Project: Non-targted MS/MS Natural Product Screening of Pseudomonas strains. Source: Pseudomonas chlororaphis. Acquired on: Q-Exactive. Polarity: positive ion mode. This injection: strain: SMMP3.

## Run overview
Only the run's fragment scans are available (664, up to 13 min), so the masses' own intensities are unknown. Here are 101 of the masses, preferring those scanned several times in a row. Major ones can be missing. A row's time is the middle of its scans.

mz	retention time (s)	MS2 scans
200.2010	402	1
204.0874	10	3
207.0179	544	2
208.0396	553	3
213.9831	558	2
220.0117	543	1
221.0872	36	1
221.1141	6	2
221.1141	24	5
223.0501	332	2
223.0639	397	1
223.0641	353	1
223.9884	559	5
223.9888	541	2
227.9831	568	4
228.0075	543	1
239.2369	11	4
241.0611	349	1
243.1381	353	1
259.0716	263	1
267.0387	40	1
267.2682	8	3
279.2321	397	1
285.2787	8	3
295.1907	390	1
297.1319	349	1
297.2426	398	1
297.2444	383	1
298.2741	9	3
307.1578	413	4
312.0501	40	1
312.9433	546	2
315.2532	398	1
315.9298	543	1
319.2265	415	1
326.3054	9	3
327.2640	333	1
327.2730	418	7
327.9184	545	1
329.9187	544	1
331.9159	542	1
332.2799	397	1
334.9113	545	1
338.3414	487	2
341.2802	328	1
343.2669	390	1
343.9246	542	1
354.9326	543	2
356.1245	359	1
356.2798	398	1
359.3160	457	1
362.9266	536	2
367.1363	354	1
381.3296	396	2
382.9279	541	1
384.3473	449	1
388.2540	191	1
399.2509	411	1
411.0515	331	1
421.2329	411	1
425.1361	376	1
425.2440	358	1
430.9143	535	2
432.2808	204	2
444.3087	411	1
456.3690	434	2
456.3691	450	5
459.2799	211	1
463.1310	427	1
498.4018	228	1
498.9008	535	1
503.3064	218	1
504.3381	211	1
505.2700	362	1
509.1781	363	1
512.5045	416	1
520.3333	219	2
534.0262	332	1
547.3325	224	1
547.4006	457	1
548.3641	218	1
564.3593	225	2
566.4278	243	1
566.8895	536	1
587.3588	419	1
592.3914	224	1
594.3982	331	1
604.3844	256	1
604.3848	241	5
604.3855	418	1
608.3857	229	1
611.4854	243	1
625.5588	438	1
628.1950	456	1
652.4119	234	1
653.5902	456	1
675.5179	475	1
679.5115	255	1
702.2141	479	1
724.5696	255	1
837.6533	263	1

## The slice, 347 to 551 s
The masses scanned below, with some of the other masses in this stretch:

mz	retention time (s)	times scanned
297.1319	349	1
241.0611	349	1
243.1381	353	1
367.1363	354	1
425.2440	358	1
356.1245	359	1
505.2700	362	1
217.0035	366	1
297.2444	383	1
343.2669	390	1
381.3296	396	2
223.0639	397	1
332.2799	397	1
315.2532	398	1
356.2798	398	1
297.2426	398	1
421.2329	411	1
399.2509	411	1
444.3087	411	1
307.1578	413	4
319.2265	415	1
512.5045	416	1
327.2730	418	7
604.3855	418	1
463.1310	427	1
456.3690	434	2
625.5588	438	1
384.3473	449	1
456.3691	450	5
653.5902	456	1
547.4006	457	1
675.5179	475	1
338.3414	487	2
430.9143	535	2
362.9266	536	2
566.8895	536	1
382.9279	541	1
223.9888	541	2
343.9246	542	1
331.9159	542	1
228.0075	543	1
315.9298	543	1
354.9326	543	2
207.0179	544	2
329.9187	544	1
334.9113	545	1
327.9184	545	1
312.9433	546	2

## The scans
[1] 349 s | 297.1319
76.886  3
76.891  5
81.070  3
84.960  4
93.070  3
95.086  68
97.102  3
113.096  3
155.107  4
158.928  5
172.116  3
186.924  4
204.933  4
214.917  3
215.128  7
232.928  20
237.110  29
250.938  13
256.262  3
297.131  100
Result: Ion C13H22NaO6+, likely [M+Na]+ of C13H22O6; structure open. Estimated probability 0.97.
Chance of each structure for C13H22O6 [M+Na]+:
- 2,2-bis(acetyloxymethyl)pentyl acetate, CCCC(COC(C)=O)(COC(C)=O)COC(C)=O 0.14
- 4,7-diacetyloxyheptyl acetate, CC(=O)OCCCC(CCCOC(C)=O)OC(C)=O 0.06
- (3,5-diacetyloxy-2,4-dimethylpentyl) acetate, CC(=O)OCC(C)C(OC(C)=O)C(C)COC(C)=O 0.06
- CCCCC(OC(C)=O)C(COC(C)=O)OC(C)=O (in silico) 0.06
- not listed 0.68

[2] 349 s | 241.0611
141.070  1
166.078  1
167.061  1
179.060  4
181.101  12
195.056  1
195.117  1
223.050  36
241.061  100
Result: Peaks explained: 223.050 C13H7N2O2+, 179.060 C12H7N2+. Ion C13H9N2O3+, likely [M+H]+ of C13H8N2O3; structure open. Estimated probability 0.98. Likely class: Diazanaphthalenes.
Chance of each structure for C13H8N2O3 [M+H]+:
- 2-Hydroxyphenanzine-1-Carboxylic acid, O=C(O)c1c2[nH]c3ccccc3nc-2ccc1=O 0.19
- 6-hydroxyphenazine-1-carboxylic acid, O=C(O)c1cccc2nc3c(O)cccc3nc12 0.16
- 1,4-DPCA, O=C(O)c1c[nH]c2c(ccc3cccnc32)c1=O 0.07
- not listed 0.58

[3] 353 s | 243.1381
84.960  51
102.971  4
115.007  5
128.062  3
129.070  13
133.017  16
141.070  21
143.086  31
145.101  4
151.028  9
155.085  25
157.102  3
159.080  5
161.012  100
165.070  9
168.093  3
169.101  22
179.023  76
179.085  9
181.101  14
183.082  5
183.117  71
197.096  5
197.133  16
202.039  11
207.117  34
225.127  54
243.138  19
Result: Mass differences fit H2O to 225.127, 2 H2O to 207.117, CH2O2 to 197.133, C2H4O2 to 183.117. Fragment formulas: 225.127 C16H17O+, 207.117 C16H15+, 183.117 C14H15+, 143.086 C11H11+. Best ion formula, uncertain: C16H19O2+. Estimated probability 0.82.

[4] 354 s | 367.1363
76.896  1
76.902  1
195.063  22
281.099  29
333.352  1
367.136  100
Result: Ion formula C16H24NaO8+; adduct and structure open. Estimated probability 0.91.

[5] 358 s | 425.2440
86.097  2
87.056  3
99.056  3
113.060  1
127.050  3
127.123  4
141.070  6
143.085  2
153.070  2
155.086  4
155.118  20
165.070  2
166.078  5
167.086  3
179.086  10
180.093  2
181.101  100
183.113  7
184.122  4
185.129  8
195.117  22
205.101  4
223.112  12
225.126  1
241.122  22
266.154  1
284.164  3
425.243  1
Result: Tentative formulas, best first: C25H33N2O4+, score 0.73. Top candidate: [M+H]+ of C25H32N2O4. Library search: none.

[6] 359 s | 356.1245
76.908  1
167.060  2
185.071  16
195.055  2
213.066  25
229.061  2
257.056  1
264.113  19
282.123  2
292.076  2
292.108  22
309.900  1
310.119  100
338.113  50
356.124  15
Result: Fragment formulas: 338.113 C18H16N3O4+, 310.119 C17H16N3O3+, 292.108 C17H14N3O2+, 264.113 C16H14N3O+, 213.066 C12H9N2O2+, 185.071 C11H9N2O+. Ion C18H18N3O5+, likely [M+H]+ of C18H17N3O5; structure open. Estimated probability 0.99.

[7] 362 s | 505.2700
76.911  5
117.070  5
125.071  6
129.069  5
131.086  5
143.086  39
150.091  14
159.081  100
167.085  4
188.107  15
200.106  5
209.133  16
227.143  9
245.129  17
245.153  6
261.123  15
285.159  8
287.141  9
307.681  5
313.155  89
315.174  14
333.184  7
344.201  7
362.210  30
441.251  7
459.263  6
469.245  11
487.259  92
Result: No formula scored well. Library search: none.

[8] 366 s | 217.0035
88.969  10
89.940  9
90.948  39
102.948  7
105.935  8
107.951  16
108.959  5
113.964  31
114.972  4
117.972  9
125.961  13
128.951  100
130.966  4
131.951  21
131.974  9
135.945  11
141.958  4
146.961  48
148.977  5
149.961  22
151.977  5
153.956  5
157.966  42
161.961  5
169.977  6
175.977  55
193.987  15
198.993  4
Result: Reads as inorganic or metal-containing ion. Estimated probability 0.80.

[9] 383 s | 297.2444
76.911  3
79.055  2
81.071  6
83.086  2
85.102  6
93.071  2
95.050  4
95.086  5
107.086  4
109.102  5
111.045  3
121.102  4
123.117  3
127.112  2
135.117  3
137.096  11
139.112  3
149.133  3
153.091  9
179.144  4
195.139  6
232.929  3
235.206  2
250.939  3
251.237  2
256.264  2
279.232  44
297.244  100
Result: No formula scored well. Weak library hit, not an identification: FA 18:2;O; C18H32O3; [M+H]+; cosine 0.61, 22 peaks. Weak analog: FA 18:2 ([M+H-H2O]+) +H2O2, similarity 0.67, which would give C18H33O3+.

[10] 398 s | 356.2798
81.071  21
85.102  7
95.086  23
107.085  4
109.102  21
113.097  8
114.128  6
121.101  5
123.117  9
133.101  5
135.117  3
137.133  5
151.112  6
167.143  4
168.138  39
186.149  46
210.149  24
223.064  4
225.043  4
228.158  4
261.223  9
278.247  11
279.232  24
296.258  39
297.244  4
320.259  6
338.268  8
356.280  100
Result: Ion formula C20H38NO4+; adduct and structure open. Estimated probability 0.98.

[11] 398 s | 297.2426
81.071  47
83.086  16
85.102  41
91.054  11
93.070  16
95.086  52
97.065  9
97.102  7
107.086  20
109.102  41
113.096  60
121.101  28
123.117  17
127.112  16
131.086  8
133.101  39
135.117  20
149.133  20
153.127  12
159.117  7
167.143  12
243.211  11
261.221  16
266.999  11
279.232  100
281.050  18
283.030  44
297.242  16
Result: Fragments: 279.232 C18H31O2+, 113.096 C7H13O+, 95.086 C7H11+, 81.071 C6H9+. Ion formula C18H33O3+; adduct and structure open. Estimated probability 1.00.

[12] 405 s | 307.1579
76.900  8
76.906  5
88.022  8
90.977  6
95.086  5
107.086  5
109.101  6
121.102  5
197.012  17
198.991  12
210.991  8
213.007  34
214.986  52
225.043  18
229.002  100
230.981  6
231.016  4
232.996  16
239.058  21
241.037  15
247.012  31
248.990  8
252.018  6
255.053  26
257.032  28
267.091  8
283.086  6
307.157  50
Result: No formula scored well. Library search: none.

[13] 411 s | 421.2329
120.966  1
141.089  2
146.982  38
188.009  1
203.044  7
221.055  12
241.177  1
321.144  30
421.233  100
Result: Ion C18H39NaO7P+, likely [M+Na]+ of C18H39O7P; structure open. Estimated probability 1.00. Likely class: Organic phosphoric acids and derivatives.
Chance of each structure for C18H39O7P [M+Na]+:
- Tri(butoxyethyl)phosphate, CCCCOCCOP(=O)(OCCOCCCC)OCCOCCCC 0.17
- not listed 0.83

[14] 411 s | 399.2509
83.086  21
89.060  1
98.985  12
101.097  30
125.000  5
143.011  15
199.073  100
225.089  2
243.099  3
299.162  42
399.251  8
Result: Comes out with scan 13, and together they fit one molecule, C18H39O7P, as [M+Na]+ there and [M+H]+ here. Putatively Tri(butoxyethyl)phosphate (C18H39O7P, [M+H]+): CCCCOCCOP(=O)(OCCOCCCC)OCCOCCCC

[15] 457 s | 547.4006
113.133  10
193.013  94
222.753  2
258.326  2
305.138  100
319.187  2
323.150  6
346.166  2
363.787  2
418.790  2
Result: Assigned ions: 305.138 C17H21O5+, 193.013 C9H5O5+, 113.133 C8H17+. Ion C33H55O6+, likely [M+H]+ of C33H54O6; structure open. Estimated probability 0.99.

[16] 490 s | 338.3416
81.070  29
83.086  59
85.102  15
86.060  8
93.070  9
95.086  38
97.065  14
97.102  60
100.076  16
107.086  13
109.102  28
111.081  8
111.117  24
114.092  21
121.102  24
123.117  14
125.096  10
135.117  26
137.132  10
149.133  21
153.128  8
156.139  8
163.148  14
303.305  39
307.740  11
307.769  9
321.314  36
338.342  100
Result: Mass differences fit H2O + NH3 to 303.305. Ion C22H44NO+, likely [M+H]+ of C22H43NO; structure open. Estimated probability 0.97.

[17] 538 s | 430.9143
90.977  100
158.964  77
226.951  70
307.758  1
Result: Reads as salt cluster ion. Estimated probability 0.84.

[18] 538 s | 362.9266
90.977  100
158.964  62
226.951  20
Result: Reads as salt cluster ion. Estimated probability 0.80.

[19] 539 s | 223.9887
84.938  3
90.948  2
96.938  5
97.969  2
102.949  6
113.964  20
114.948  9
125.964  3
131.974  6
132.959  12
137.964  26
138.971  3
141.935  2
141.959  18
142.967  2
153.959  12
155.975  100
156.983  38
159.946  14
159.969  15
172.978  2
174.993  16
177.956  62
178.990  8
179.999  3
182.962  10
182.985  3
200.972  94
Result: Reads as inorganic or metal-containing ion. Estimated probability 0.80.

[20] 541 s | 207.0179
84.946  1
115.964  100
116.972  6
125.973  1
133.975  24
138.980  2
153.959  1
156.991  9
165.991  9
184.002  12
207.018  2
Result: Reads as inorganic or metal-containing ion. Estimated probability 0.80.

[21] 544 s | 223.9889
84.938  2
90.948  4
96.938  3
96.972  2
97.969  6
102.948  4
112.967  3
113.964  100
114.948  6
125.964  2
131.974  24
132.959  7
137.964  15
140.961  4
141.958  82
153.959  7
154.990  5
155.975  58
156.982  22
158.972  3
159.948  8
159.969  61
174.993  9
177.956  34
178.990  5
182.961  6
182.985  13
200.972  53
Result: Reads as inorganic or metal-containing ion. Estimated probability 0.80.

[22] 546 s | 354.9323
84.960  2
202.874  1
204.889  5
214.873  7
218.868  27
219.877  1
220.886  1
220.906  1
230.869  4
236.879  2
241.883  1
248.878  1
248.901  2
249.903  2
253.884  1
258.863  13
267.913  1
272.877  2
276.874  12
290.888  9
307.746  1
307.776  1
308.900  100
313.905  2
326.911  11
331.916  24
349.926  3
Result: Reads as inorganic or metal-containing ion. Estimated probability 0.80.

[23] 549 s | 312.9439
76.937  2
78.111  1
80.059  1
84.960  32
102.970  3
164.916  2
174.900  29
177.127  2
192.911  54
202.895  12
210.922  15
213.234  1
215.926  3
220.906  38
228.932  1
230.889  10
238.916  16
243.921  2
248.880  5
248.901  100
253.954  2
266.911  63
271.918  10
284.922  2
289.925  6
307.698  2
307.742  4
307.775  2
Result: Reads as inorganic or metal-containing ion. Estimated probability 0.80.

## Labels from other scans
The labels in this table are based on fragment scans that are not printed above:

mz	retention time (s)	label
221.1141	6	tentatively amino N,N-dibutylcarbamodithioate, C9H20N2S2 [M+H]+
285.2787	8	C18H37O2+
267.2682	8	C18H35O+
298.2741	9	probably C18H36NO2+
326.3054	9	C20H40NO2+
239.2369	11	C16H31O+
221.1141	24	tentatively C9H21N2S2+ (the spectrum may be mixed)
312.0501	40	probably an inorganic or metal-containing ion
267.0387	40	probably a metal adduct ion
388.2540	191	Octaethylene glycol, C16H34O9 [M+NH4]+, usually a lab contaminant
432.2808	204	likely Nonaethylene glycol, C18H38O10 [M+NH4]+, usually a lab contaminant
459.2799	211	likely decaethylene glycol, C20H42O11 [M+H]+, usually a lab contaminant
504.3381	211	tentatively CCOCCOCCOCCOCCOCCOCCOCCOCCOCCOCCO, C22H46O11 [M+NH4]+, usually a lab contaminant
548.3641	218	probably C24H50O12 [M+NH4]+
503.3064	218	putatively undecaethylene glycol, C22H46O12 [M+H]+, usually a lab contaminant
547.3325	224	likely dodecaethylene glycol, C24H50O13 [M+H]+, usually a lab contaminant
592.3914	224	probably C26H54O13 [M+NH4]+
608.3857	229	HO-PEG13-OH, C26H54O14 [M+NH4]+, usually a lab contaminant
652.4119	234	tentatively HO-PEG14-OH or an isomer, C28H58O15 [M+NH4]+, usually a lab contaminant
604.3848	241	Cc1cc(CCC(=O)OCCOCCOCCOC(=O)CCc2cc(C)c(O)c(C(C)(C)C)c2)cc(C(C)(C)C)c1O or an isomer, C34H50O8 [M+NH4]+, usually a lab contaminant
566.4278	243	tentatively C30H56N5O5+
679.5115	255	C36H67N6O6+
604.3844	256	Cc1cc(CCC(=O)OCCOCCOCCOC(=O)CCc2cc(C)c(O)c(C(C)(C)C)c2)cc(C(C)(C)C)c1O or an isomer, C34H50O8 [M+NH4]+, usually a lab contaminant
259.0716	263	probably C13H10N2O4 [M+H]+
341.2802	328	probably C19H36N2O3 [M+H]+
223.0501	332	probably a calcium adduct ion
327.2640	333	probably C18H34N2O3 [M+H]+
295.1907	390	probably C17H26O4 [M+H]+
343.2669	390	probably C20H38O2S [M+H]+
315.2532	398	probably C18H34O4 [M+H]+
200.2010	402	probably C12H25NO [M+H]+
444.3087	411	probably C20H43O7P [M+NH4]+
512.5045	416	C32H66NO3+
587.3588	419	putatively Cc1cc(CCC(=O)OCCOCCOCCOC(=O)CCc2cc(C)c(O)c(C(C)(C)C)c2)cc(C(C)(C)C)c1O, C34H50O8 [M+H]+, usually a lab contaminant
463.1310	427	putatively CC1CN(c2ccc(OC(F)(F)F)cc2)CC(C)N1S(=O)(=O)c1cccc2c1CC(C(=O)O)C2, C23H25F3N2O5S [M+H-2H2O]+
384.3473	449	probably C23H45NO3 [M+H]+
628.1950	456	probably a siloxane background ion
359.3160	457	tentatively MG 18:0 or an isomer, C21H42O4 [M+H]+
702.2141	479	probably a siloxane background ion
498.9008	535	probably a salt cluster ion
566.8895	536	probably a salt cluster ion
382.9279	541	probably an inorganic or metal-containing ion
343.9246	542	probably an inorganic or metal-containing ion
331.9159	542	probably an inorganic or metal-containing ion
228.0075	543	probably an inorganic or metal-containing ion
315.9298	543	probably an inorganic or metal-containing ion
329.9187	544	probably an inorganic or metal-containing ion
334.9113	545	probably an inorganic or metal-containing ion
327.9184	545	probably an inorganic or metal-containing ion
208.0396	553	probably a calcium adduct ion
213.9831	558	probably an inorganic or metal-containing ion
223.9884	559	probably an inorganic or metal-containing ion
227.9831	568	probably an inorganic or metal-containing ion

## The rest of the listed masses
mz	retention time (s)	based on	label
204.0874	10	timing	probably [M+H-NH3]+ of the molecule that gives 221.1141 (tentatively amino N,N-dibutylcarbamodithioate)
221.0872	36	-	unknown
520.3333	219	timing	probably [M+NH4]+ of the molecule that gives 503.3064 (putatively undecaethylene glycol), usually a lab contaminant
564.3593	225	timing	probably [M+NH4]+ of the molecule that gives 547.3325 (likely dodecaethylene glycol), usually a lab contaminant
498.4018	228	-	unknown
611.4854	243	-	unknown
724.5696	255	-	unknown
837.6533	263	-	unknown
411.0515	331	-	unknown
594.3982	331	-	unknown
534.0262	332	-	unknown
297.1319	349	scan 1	probably C13H22O6 [M+Na]+
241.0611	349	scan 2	probably C13H8N2O3 [M+H]+
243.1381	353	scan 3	tentatively C16H19O2+
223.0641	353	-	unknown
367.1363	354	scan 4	C16H24NaO8+
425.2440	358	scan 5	unknown
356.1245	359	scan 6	probably C18H17N3O5 [M+H]+
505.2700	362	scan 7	unknown
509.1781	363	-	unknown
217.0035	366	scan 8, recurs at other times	probably an inorganic or metal-containing ion (perhaps background, or a peak's tail)
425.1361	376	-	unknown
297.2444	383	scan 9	unknown
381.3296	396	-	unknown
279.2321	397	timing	probably [M+H-2H2O]+ of the molecule that gives 315.2532 (C18H34O4)
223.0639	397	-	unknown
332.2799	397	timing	probably [M+NH4]+ of the molecule that gives 315.2532 (C18H34O4)
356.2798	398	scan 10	C20H38NO4+
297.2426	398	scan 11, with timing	probably [M+H-H2O]+ of the molecule that gives 315.2532 (C18H34O4)
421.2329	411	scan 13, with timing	probably [M+Na]+ of the molecule that gives 399.2509 (putatively Tri(butoxyethyl)phosphate), usually a lab contaminant
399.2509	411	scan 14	putatively Tri(butoxyethyl)phosphate, C18H39O7P [M+H]+, usually a lab contaminant
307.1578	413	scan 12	unknown
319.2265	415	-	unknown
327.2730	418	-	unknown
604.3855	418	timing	probably [M+NH4]+ of the molecule that gives 587.3588 (C34H50O8), usually a lab contaminant
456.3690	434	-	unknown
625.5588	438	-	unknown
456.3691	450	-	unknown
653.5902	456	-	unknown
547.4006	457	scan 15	probably C33H54O6 [M+H]+
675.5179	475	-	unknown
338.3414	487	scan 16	probably C22H43NO [M+H]+
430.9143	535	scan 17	probably a salt cluster ion
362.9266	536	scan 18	probably a salt cluster ion
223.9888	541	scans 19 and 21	probably an inorganic or metal-containing ion
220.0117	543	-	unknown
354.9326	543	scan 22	probably an inorganic or metal-containing ion
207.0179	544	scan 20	probably an inorganic or metal-containing ion
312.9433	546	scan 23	probably an inorganic or metal-containing ion

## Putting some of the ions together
- At 6 s, 2 masses probably come from one molecule, tentatively amino N,N-dibutylcarbamodithioate (C9H20N2S2): 221.1141 [M+H]+ and 204.0874 [M+H-NH3]+.
- At 218 s, 2 masses probably come from one molecule, putatively undecaethylene glycol (C22H46O12), usually a lab contaminant: 503.3064 [M+H]+ and 520.3333 [M+NH4]+.
- At 224 s, 2 masses probably come from one molecule, likely dodecaethylene glycol (C24H50O13), usually a lab contaminant: 547.3325 [M+H]+ and 564.3593 [M+NH4]+.
- At 398 s, 4 masses probably come from one molecule, C18H34O4: 315.2532 [M+H]+, 332.2799 [M+NH4]+, 297.2426 [M+H-H2O]+ and 279.2321 [M+H-2H2O]+.
- At 411 s, 2 masses probably come from one molecule, putatively Tri(butoxyethyl)phosphate (C18H39O7P), usually a lab contaminant: 399.2509 [M+H]+ and 421.2329 [M+Na]+.
- At 419 s, 2 masses probably come from one molecule, putatively Cc1cc(CCC(=O)OCCOCCOCCOC(=O)CCc2cc(C)c(O)c(C(C)(C)C)c2)cc(C(C)(C)C)c1O (C34H50O8), usually a lab contaminant: 587.3588 [M+H]+ and 604.3855 [M+NH4]+.